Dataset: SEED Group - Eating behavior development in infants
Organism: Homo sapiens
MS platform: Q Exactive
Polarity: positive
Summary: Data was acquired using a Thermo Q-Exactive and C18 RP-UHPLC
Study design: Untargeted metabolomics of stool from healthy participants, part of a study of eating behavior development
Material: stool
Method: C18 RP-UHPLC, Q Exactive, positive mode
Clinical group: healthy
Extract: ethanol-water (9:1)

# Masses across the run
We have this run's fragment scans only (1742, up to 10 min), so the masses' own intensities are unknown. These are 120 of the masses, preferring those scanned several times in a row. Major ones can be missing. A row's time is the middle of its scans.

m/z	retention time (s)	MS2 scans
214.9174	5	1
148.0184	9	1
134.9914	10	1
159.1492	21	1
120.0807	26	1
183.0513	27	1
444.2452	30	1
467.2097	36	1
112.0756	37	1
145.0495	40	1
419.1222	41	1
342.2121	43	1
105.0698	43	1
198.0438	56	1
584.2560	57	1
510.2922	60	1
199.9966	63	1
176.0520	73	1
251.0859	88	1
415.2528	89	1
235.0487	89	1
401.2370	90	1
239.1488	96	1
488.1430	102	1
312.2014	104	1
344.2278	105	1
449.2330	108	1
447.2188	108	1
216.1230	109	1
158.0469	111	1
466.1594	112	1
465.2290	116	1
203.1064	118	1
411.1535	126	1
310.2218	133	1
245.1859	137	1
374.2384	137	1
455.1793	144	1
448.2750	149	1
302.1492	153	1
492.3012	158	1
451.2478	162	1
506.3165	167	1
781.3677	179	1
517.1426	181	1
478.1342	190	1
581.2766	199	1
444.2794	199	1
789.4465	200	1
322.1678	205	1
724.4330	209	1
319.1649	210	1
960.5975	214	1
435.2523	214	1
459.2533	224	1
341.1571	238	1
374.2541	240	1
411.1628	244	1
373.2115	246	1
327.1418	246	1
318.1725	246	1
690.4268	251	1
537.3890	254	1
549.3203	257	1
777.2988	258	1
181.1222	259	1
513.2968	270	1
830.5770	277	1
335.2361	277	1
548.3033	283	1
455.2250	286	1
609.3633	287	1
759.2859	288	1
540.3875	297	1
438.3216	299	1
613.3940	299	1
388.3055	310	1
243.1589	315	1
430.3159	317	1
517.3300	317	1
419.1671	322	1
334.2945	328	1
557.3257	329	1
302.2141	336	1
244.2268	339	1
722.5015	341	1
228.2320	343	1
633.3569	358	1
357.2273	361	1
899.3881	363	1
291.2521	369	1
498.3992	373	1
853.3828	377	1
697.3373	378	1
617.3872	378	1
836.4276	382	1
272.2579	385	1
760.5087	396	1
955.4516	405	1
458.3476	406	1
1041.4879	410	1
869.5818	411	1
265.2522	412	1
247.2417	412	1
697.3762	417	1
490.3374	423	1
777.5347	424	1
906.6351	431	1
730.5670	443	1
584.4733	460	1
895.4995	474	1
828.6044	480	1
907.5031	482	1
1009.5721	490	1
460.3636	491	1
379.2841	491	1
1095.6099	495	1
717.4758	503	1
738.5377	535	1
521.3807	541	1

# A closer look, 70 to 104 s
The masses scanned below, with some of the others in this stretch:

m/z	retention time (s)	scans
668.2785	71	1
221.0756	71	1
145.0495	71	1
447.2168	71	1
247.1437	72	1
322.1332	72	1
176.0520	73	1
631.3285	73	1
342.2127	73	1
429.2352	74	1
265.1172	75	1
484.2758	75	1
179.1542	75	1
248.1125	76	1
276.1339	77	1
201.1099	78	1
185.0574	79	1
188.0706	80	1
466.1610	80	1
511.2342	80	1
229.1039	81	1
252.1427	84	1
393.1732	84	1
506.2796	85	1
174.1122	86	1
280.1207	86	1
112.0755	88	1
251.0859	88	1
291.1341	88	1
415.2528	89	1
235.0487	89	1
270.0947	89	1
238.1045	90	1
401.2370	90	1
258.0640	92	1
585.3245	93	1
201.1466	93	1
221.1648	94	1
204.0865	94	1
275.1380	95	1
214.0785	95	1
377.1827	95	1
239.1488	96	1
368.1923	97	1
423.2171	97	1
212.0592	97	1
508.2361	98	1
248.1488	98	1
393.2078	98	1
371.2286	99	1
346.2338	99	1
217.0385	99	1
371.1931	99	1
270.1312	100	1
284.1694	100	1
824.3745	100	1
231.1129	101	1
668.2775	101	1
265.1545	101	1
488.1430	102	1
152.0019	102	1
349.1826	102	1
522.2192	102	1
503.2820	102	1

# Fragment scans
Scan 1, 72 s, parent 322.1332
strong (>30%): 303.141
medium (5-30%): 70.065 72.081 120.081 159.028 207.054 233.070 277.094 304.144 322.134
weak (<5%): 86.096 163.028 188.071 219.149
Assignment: Small ions: 120.081 C8H10N+, 72.081 C4H10N+, 70.065 C4H8N+. No formula scored well. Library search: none.

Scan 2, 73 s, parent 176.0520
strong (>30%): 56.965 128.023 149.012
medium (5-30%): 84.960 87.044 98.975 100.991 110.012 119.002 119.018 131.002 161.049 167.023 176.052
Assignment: No formula scored well. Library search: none.

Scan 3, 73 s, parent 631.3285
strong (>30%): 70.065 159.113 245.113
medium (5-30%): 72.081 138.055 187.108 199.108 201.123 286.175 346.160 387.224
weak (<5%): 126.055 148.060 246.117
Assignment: C27H47N6O11+; most likely C27H46N6O11 as [M+H]+. No structure assigned. Confidence 0.99.
Assigned peaks: 286.175 C11H22N6O3+•; 245.113 C10H17N2O5+; 201.123 C9H17N2O3+; 199.108 C9H15N2O3+; 187.108 C8H15N2O3+; 159.113 C7H15N2O2+; 138.055 C7H8NO2+; 72.081 C4H10N+; 70.065 C4H8N+

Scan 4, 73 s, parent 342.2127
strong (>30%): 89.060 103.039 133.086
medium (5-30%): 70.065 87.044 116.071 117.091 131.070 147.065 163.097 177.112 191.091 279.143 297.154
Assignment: The ion is C14H32NO8+. Confidence 0.98.
Assigned peaks: 297.154 C12H25O8+ (loss of C2H7N); 279.143 C12H23O7+; 177.112 C8H17O4+; 163.097 C7H15O4+; 147.065 C6H11O4+; 131.070 C6H11O3+; 117.091 C6H13O2+; 103.039 C4H7O3+; 89.060 C4H9O2+; 87.044 C4H7O2+

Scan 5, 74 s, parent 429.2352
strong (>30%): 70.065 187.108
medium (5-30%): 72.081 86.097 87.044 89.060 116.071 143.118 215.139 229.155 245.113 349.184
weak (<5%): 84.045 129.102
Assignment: C19H33N4O7+; most likely C19H32N4O7 as [M+H]+. No structure assigned. Confidence 0.97.
Assigned peaks: 245.113 C10H17N2O5+; 229.155 C11H21N2O3+; 215.139 C10H19N2O3+; 187.108 C8H15N2O3+; 143.118 C7H15N2O+; 129.102 C6H13N2O+; 116.071 C5H10NO2+; 89.060 C4H9O2+; 87.044 C4H7O2+; 86.097 C5H12N+; 84.045 C4H6NO+; 72.081 C4H10N+; 70.065 C4H8N+

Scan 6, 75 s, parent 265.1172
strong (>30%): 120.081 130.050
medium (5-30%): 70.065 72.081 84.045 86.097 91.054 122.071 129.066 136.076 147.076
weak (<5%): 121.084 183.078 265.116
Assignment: [M+H]+ of C13H16N2O4, probably Phenylacetylglutamine, NC(=O)CCC(NC(=O)Cc1ccccc1)C(=O)O. Confidence 0.80. Class: Carboxylic acids and derivatives.
Possible structures for C13H16N2O4 [M+H]+ (probability): 0.80 Phenylacetylglutamine, NC(=O)CCC(NC(=O)Cc1ccccc1)C(=O)O; 0.20 other
Assigned peaks: 265.116 C13H17N2O4+ precursor; 147.076 C5H11N2O3+ (piece *NC(CCC(N)=O)C(=O)O); 136.076 C8H10NO+ (piece *NC(=O)Cc1ccccc1); 130.050 C5H8NO3+ (piece *C(CCC(N)=O)C(=O)O); 129.066 C5H9N2O2+; 120.081 C8H10N+; 91.054 C7H7+ benzyl/tropylium; 86.097 C5H12N+; 84.045 C4H6NO+; 72.081 C4H10N+; 70.065 C4H8N+

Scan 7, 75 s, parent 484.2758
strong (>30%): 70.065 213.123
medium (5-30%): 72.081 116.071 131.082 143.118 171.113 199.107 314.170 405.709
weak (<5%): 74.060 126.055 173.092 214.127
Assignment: C22H38N5O7+; most likely C22H37N5O7 as [M+H]+. No structure assigned. Confidence 0.98. Class: Polypeptides.
Possible structures for C22H37N5O7 [M+H]+ (probability): 0.16 CC(N)C(=O)NC(C(=O)NC(C(=O)N1CCCC1C(=O)N1CCCC1C(=O)O)C(C)O)C(C)C (in silico); 0.84 other
Assigned peaks: 314.170 C14H24N3O5+; 213.123 C10H17N2O3+; 199.107 C9H15N2O3+; 173.092 C7H13N2O3+; 171.113 C8H15N2O2+; 143.118 C7H15N2O+; 131.082 C5H11N2O2+; 126.055 C6H8NO2+; 116.071 C5H10NO2+; 74.060 C3H8NO+; 72.081 C4H10N+; 70.065 C4H8N+

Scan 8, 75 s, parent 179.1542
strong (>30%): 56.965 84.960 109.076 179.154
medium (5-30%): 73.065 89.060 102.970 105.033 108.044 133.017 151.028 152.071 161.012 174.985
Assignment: The ion is C11H19N2+. A better scan would help confirm this. Some main peaks are unassigned, so the spectrum may be mixed.

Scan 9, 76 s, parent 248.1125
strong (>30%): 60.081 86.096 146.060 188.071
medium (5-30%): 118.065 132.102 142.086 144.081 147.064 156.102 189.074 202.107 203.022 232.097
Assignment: C10H18NO6+; most likely C10H17NO6 as [M+H]+. No structure assigned. Confidence 0.96. Class: Carboxylic acids and derivatives.
Possible structures for C10H17NO6 [M+H]+ (probability): 0.28 CCC(C)C(NC(=O)CC(O)C(=O)O)C(=O)O; 0.03 CCC(C)C(NC(=O)C(O)CC(=O)O)C(=O)O (in silico); 0.69 other
Assigned peaks: 202.107 C9H16NO4+ (loss of CH2O2); 156.102 C8H14NO2+ (loss of C2H4O4); 146.060 C9H8NO+; 142.086 C7H12NO2+; 132.102 C6H14NO2+; 118.065 C8H8N+; 86.096 C5H12N+; 60.081 C3H10N+

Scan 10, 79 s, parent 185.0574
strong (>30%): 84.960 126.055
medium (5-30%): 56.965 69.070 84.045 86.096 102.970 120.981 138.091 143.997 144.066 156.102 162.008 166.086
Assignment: Small ions: 126.055 C6H8NO2+, 84.045 C4H6NO+. Possible markers: 84.045 (glutamate or glutamine fragment). No formula scored well. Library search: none.

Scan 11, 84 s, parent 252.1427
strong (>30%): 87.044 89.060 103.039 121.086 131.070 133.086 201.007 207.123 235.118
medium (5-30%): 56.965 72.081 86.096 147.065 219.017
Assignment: The ion is C10H22NO6+. Confidence 0.97.
Assigned peaks: 235.118 C10H19O6+ (loss of NH3); 207.123 C9H19O5+ (loss of CH3NO); 147.065 C6H11O4+; 131.070 C6H11O3+; 121.086 C5H13O3+; 103.039 C4H7O3+; 89.060 C4H9O2+; 87.044 C4H7O2+

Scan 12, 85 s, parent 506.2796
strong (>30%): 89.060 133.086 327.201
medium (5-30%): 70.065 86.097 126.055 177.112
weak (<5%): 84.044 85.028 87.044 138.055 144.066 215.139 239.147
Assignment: C20H44NO13+; most likely C20H40O13 as [M+NH4]+. No structure assigned. Confidence 0.94. Class: Organooxygen compounds.
Possible structures for C20H40O13 [M+NH4]+ (probability): 0.20 OCCOCCOCCOCCOCCOCCOCCOC1OC(CO)C(O)C(O)C1O (in silico); 0.80 other
Assigned peaks: 327.201 C14H31O8+; 177.112 C8H17O4+; 89.060 C4H9O2+

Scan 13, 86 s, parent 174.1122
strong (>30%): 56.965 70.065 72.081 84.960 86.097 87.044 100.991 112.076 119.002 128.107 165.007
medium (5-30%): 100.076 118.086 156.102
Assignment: C8H16NO3+; most likely C8H15NO3 as [M+H]+. No structure assigned. Confidence 0.95.
Assigned peaks: 156.102 C8H14NO2+ (loss of H2O); 128.107 C7H14NO+ (loss of CH2O2); 118.086 C5H12NO2+ (loss of C3H4O); 112.076 C6H10NO+ (loss of C2H6O2); 100.076 C5H10NO+ (loss of C3H6O2); 87.044 C4H7O2+ (loss of C4H9NO); 86.097 C5H12N+ (loss of C3H4O3); 72.081 C4H10N+; 70.065 C4H8N+

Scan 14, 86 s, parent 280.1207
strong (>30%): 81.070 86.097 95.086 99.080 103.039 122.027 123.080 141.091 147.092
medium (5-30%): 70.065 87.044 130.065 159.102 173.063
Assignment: C11H22NO5S+; most likely C11H21NO5S as [M+H]+. No structure assigned. Confidence 0.71.
Possible structures for C11H21NO5S [M+H]+ (probability): 0.08 CCCC(O)CC(CC(=O)O)SCC(N)C(=O)O (in silico); 0.03 CCCCC(O)C(CC(=O)O)SCC(N)C(=O)O (in silico); 0.89 other
Assigned peaks: 173.063 C8H13O2S+; 159.102 C8H15O3+; 141.091 C8H13O2+; 130.065 C9H8N+; 123.080 C8H11O+; 122.027 C3H8NO2S+; 103.039 C4H7O3+; 99.080 C6H11O+; 95.086 C7H11+; 87.044 C4H7O2+; 86.097 C5H12N+; 81.070 C6H9+; 70.065 C4H8N+

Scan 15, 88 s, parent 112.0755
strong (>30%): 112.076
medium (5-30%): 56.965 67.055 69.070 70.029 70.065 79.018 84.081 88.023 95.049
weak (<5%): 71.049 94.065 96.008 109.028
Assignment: The ion is C6H10NO+. Confidence 1.00.
Assigned peaks: 112.076 C6H10NO+ precursor; 95.049 C6H7O+ (loss of NH3); 94.065 C6H8N+ (loss of H2O); 84.081 C5H10N+ (loss of CO); 71.049 C4H7O+ (loss of C2H3N); 70.065 C4H8N+ (loss of C2H2O); 70.029 C3H4NO+ (loss of C3H6); 69.070 C5H9+ (loss of HNCO); 67.055 C5H7+ (loss of CH3NO)

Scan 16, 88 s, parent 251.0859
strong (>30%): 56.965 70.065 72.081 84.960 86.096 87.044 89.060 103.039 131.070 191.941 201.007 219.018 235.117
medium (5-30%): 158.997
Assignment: Small ions: 103.039 C4H7O3+, 89.060 C4H9O2+, 87.044 C4H7O2+, 86.096 C5H12N+, 72.081 C4H10N+, 70.065 C4H8N+. Possible markers: 89.060 (polyethylene glycol unit), 86.096 (leucine or isoleucine immonium), 70.065 (proline immonium). No formula scored well. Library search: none.

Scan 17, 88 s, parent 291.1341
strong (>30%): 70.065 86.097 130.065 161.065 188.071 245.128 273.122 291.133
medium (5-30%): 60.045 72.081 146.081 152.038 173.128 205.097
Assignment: C15H19N2O4+; most likely C15H18N2O4 as [M+H]+. No structure assigned. Confidence 0.95.
Assigned peaks: 291.133 C15H19N2O4+ precursor; 273.122 C15H17N2O3+ (loss of H2O); 245.128 C14H17N2O2+ (loss of CH2O2); 205.097 C11H13N2O2+ (loss of C4H6O2); 188.071 C11H10NO2+; 146.081 C6H12NO3+; 130.065 C9H8N+; 86.097 C5H12N+; 72.081 C4H10N+; 70.065 C4H8N+; 60.045 C2H6NO+

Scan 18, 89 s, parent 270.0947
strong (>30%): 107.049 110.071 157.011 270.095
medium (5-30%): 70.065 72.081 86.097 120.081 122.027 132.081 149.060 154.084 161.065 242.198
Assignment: Small ions: 132.081 C9H10N+, 120.081 C8H10N+, 110.071 C5H8N3+, 107.049 C7H7O+, 86.097 C5H12N+, 72.081 C4H10N+, 70.065 C4H8N+. Possible markers: 110.071 (histidine immonium), 86.097 (leucine or isoleucine immonium), 70.065 (proline immonium). No formula scored well. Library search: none.

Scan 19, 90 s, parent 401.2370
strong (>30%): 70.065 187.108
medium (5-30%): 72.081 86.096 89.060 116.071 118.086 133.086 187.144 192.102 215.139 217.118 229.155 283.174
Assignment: C18H33N4O6+; most likely C18H32N4O6 as [M+H]+. No structure assigned. Confidence 0.96.
Assigned peaks: 229.155 C11H21N2O3+; 217.118 C9H17N2O4+; 215.139 C10H19N2O3+; 192.102 C11H14NO2+; 187.144 C9H19N2O2+; 187.108 C8H15N2O3+; 118.086 C5H12NO2+; 116.071 C5H10NO2+; 89.060 C4H9O2+; 86.096 C5H12N+; 72.081 C4H10N+; 70.065 C4H8N+

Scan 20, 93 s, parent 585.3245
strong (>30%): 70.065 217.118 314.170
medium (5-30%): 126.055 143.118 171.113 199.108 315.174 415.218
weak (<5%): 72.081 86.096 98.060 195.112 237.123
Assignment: C26H45N6O9+; most likely C26H44N6O9 as [M+H]+. No structure assigned. Confidence 0.99. Class: Polypeptides.
Assigned peaks: 415.218 C18H31N4O7+; 314.170 C14H24N3O5+; 217.118 C9H17N2O4+; 199.108 C9H15N2O3+; 195.112 C10H15N2O2+; 171.113 C8H15N2O2+; 143.118 C7H15N2O+; 126.055 C6H8NO2+; 86.096 C5H12N+; 72.081 C4H10N+; 70.065 C4H8N+

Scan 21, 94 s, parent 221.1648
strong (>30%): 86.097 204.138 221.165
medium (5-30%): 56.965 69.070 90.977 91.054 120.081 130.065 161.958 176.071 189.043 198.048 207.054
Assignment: C13H21N2O+; most likely C13H20N2O as [M+H]+. No structure assigned. Confidence 0.97. Class: Benzene and substituted derivatives.
Possible structures for C13H20N2O [M+H]+ (probability): 0.22 N-(5-aminopentyl)-2-phenylacetamide, NCCCCCNC(=O)Cc1ccccc1 (in silico); 0.78 other
Assigned peaks: 221.165 C13H21N2O+ precursor; 204.138 C13H18NO+ (loss of NH3); 120.081 C8H10N+; 91.054 C7H7+; 86.097 C5H12N+; 69.070 C5H9+

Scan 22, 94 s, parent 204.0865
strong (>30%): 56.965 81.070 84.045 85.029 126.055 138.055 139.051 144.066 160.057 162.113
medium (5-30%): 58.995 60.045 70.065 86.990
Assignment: The ion is C8H14NO5+. Confidence 1.00.
Possible structures (probability): 0.11 N-Acetyl-D-Mannosamine, CC(=O)NC(C=O)C(O)C(O)C(O)CO as [M+H-H2O]+; 0.09 N-acetylglucosamine, CC(=O)NC1C(O)OC(CO)C(O)C1O as [M+H-H2O]+; 0.08 CC1=NC2C(O1)OC(CO)C(O)C2O as [M+H]+; 0.72 other
Assigned peaks: 144.066 C6H10NO3+ (loss of C2H4O2); 138.055 C7H8NO2+; 126.055 C6H8NO2+ (loss of C2H6O3); 85.029 C4H5O2+; 84.045 C4H6NO+; 81.070 C6H9+; 70.065 C4H8N+; 60.045 C2H6NO+

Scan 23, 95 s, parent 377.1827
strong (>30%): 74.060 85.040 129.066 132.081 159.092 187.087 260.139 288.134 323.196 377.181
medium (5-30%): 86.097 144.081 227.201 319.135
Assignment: [M+H]+ of C18H24N4O5; a weak lead is CC(NC(=O)C(Cc1c[nH]c2ccccc12)NC(=O)C(N)C(C)O)C(=O)O or something close to it. Confidence 0.53.
Assigned peaks: 377.181 C18H25N4O5+ precursor; 288.134 C15H18N3O3+ (loss of C3H7NO2); 260.139 C14H18N3O2+; 187.087 C11H11N2O+; 159.092 C10H11N2+; 144.081 C10H10N+; 132.081 C9H10N+; 129.066 C5H9N2O2+; 86.097 C5H12N+; 85.040 C3H5N2O+; 74.060 C3H8NO+

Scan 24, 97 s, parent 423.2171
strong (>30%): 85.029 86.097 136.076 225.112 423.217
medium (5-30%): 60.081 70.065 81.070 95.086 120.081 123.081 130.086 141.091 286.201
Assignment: Small ions: 141.091 C8H13O2+, 136.076 C8H10NO+, 130.086 C6H12NO2+, 123.081 C8H11O+, 120.081 C8H10N+, 95.086 C7H11+, 86.097 C5H12N+, 85.029 C4H5O2+, 81.070 C6H9+, 70.065 C4H8N+, 60.081 C3H10N+. Possible markers: 136.076 (tyrosine immonium), 120.081 (phenylalanine immonium), 86.097 (leucine or isoleucine immonium). No formula scored well. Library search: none.

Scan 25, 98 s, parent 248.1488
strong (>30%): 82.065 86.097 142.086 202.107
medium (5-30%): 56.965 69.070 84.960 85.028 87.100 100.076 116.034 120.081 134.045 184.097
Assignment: C11H22NO5+; most likely C11H21NO5 as [M+H]+. No structure assigned. Confidence 0.82.
Assigned peaks: 202.107 C9H16NO4+ (loss of C2H6O); 184.097 C9H14NO3+; 142.086 C7H12NO2+; 134.045 C4H8NO4+; 120.081 C8H10N+; 116.034 C4H6NO3+; 100.076 C5H10NO+; 86.097 C5H12N+; 85.028 C4H5O2+; 82.065 C5H8N+; 69.070 C5H9+

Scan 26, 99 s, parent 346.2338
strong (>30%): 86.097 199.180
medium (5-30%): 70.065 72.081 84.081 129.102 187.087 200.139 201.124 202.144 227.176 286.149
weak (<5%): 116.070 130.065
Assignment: C16H32N3O5+; most likely C16H31N3O5 as [M+H]+. No structure assigned. Confidence 0.94. Class: Polypeptides.
Assigned peaks: 227.176 C12H23N2O2+; 202.144 C10H20NO3+; 201.124 C9H17N2O3+; 200.139 C9H18N3O2+; 199.180 C11H23N2O+; 187.087 C11H11N2O+; 130.065 C9H8N+; 129.102 C6H13N2O+; 116.070 C5H10NO2+; 86.097 C5H12N+; 84.081 C5H10N+; 72.081 C4H10N+; 70.065 C4H8N+

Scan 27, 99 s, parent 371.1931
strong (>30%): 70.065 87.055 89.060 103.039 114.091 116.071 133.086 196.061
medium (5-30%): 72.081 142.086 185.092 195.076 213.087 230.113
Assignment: C16H27N4O6+; most likely C16H26N4O6 as [M+H]+. No structure assigned. Confidence 0.99.
Possible structures for C16H26N4O6 [M+H]+ (probability): 0.12 CC(=O)NC(C(=O)NC(CC(N)=O)C(=O)N1CCCC1C(=O)O)C(C)C (in silico); 0.88 other
Assigned peaks: 230.113 C9H16N3O4+; 213.087 C9H13N2O4+; 196.061 C9H10NO4+; 195.076 C9H11N2O3+; 185.092 C8H13N2O3+; 142.086 C7H12NO2+; 116.071 C5H10NO2+; 114.091 C6H12NO+; 103.039 C4H7O3+; 89.060 C4H9O2+; 87.055 C3H7N2O+; 72.081 C4H10N+; 70.065 C4H8N+

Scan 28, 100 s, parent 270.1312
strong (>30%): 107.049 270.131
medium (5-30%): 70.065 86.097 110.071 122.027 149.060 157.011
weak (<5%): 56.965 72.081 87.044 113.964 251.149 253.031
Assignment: Appears at about the same time as scan 25, and the two masses fit one molecule, C11H21NO5, as [M+H]+ there and [M+Na]+ here. That would make the ion C11H21NNaO5+.
Assigned peaks: 270.131 C11H21NNaO5+ precursor; 157.011 C4H6NaO5+; 149.060 C9H9O2+; 107.049 C7H7O+; 87.044 C4H7O2+; 86.097 C5H12N+; 72.081 C4H10N+; 70.065 C4H8N+

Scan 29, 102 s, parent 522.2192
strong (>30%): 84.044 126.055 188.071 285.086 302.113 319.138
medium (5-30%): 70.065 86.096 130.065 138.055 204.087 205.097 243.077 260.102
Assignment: C23H32N5O9+; most likely C23H31N5O9 as [M+H]+. No structure assigned. Confidence 0.97. Class: Carboxylic acids and derivatives.
Possible structures for C23H31N5O9 [M+H]+ (probability): 0.20 CC(=O)NC1C(NC(=O)CC(N)C(=O)NC(Cc2c[nH]c3ccccc23)C(=O)O)OC(CO)C(O)C1O (in silico); 0.80 other
Assigned peaks: 319.138 C14H23O8+; 302.113 C15H16N3O4+; 285.086 C15H13N2O4+; 260.102 C13H14N3O3+; 243.077 C13H11N2O3+; 205.097 C11H13N2O2+; 204.087 C8H14NO5+; 188.071 C11H10NO2+; 138.055 C7H8NO2+; 130.065 C9H8N+; 126.055 C6H8NO2+; 86.096 C5H12N+; 84.044 C4H6NO+; 70.065 C4H8N+

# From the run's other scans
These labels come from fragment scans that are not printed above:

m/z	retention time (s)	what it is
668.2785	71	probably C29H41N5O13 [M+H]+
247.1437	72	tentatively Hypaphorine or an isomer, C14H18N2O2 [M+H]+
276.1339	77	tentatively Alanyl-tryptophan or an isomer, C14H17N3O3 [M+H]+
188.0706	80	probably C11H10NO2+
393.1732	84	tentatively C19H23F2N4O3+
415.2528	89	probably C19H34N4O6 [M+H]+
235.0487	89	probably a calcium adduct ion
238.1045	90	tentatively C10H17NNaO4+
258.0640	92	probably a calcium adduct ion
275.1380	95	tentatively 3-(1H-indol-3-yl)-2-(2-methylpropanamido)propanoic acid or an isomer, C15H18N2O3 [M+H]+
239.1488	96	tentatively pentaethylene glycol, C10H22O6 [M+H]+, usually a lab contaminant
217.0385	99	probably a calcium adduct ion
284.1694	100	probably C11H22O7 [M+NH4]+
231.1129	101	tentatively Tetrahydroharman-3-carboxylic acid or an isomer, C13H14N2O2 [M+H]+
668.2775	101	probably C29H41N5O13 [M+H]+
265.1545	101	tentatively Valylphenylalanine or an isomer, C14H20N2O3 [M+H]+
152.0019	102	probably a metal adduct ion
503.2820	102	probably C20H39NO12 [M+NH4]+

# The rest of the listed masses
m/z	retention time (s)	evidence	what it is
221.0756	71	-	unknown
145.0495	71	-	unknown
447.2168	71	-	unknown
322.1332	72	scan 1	unknown
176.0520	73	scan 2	unknown
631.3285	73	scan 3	probably C27H46N6O11 [M+H]+
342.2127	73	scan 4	C14H32NO8+
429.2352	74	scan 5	probably C19H32N4O7 [M+H]+
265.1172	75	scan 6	likely Phenylacetylglutamine, C13H16N2O4 [M+H]+
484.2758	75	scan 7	probably C22H37N5O7 [M+H]+
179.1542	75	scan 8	probably C11H19N2+ (the spectrum may be mixed)
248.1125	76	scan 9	probably C10H17NO6 [M+H]+
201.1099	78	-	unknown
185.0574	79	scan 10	unknown
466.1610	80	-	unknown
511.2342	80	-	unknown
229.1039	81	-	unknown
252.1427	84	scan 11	C10H22NO6+
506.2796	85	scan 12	probably C20H40O13 [M+NH4]+
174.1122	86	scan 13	probably C8H15NO3 [M+H]+
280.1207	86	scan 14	probably C11H21NO5S [M+H]+
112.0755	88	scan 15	C6H10NO+
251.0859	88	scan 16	unknown
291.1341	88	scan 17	probably C15H18N2O4 [M+H]+
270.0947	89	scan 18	unknown
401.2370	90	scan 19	probably C18H32N4O6 [M+H]+
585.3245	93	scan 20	probably C26H44N6O9 [M+H]+
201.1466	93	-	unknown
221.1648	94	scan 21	probably C13H20N2O [M+H]+
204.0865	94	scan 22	C8H14NO5+
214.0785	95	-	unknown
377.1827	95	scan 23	tentatively CC(NC(=O)C(Cc1c[nH]c2ccccc12)NC(=O)C(N)C(C)O)C(=O)O or an isomer, C18H24N4O5 [M+H]+
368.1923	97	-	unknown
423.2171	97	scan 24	unknown
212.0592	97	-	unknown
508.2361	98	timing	probably [M+Na]+ of the molecule that gives 503.2820 (C20H39NO12)
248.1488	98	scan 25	probably C11H21NO5 [M+H]+
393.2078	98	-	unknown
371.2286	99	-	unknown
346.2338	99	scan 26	probably C16H31N3O5 [M+H]+
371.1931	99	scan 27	probably C16H26N4O6 [M+H]+
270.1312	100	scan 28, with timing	probably [M+Na]+ of the molecule that gives 248.1488 (C11H21NO5)
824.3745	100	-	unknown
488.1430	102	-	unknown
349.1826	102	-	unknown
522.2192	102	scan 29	probably C23H31N5O9 [M+H]+

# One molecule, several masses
- At 98 s, 2 masses probably come from one molecule, C11H21NO5: 248.1488 [M+H]+ and 270.1312 [M+Na]+.
- At 102 s, 2 masses probably come from one molecule, C20H39NO12: 503.2820 [M+NH4]+ and 508.2361 [M+Na]+.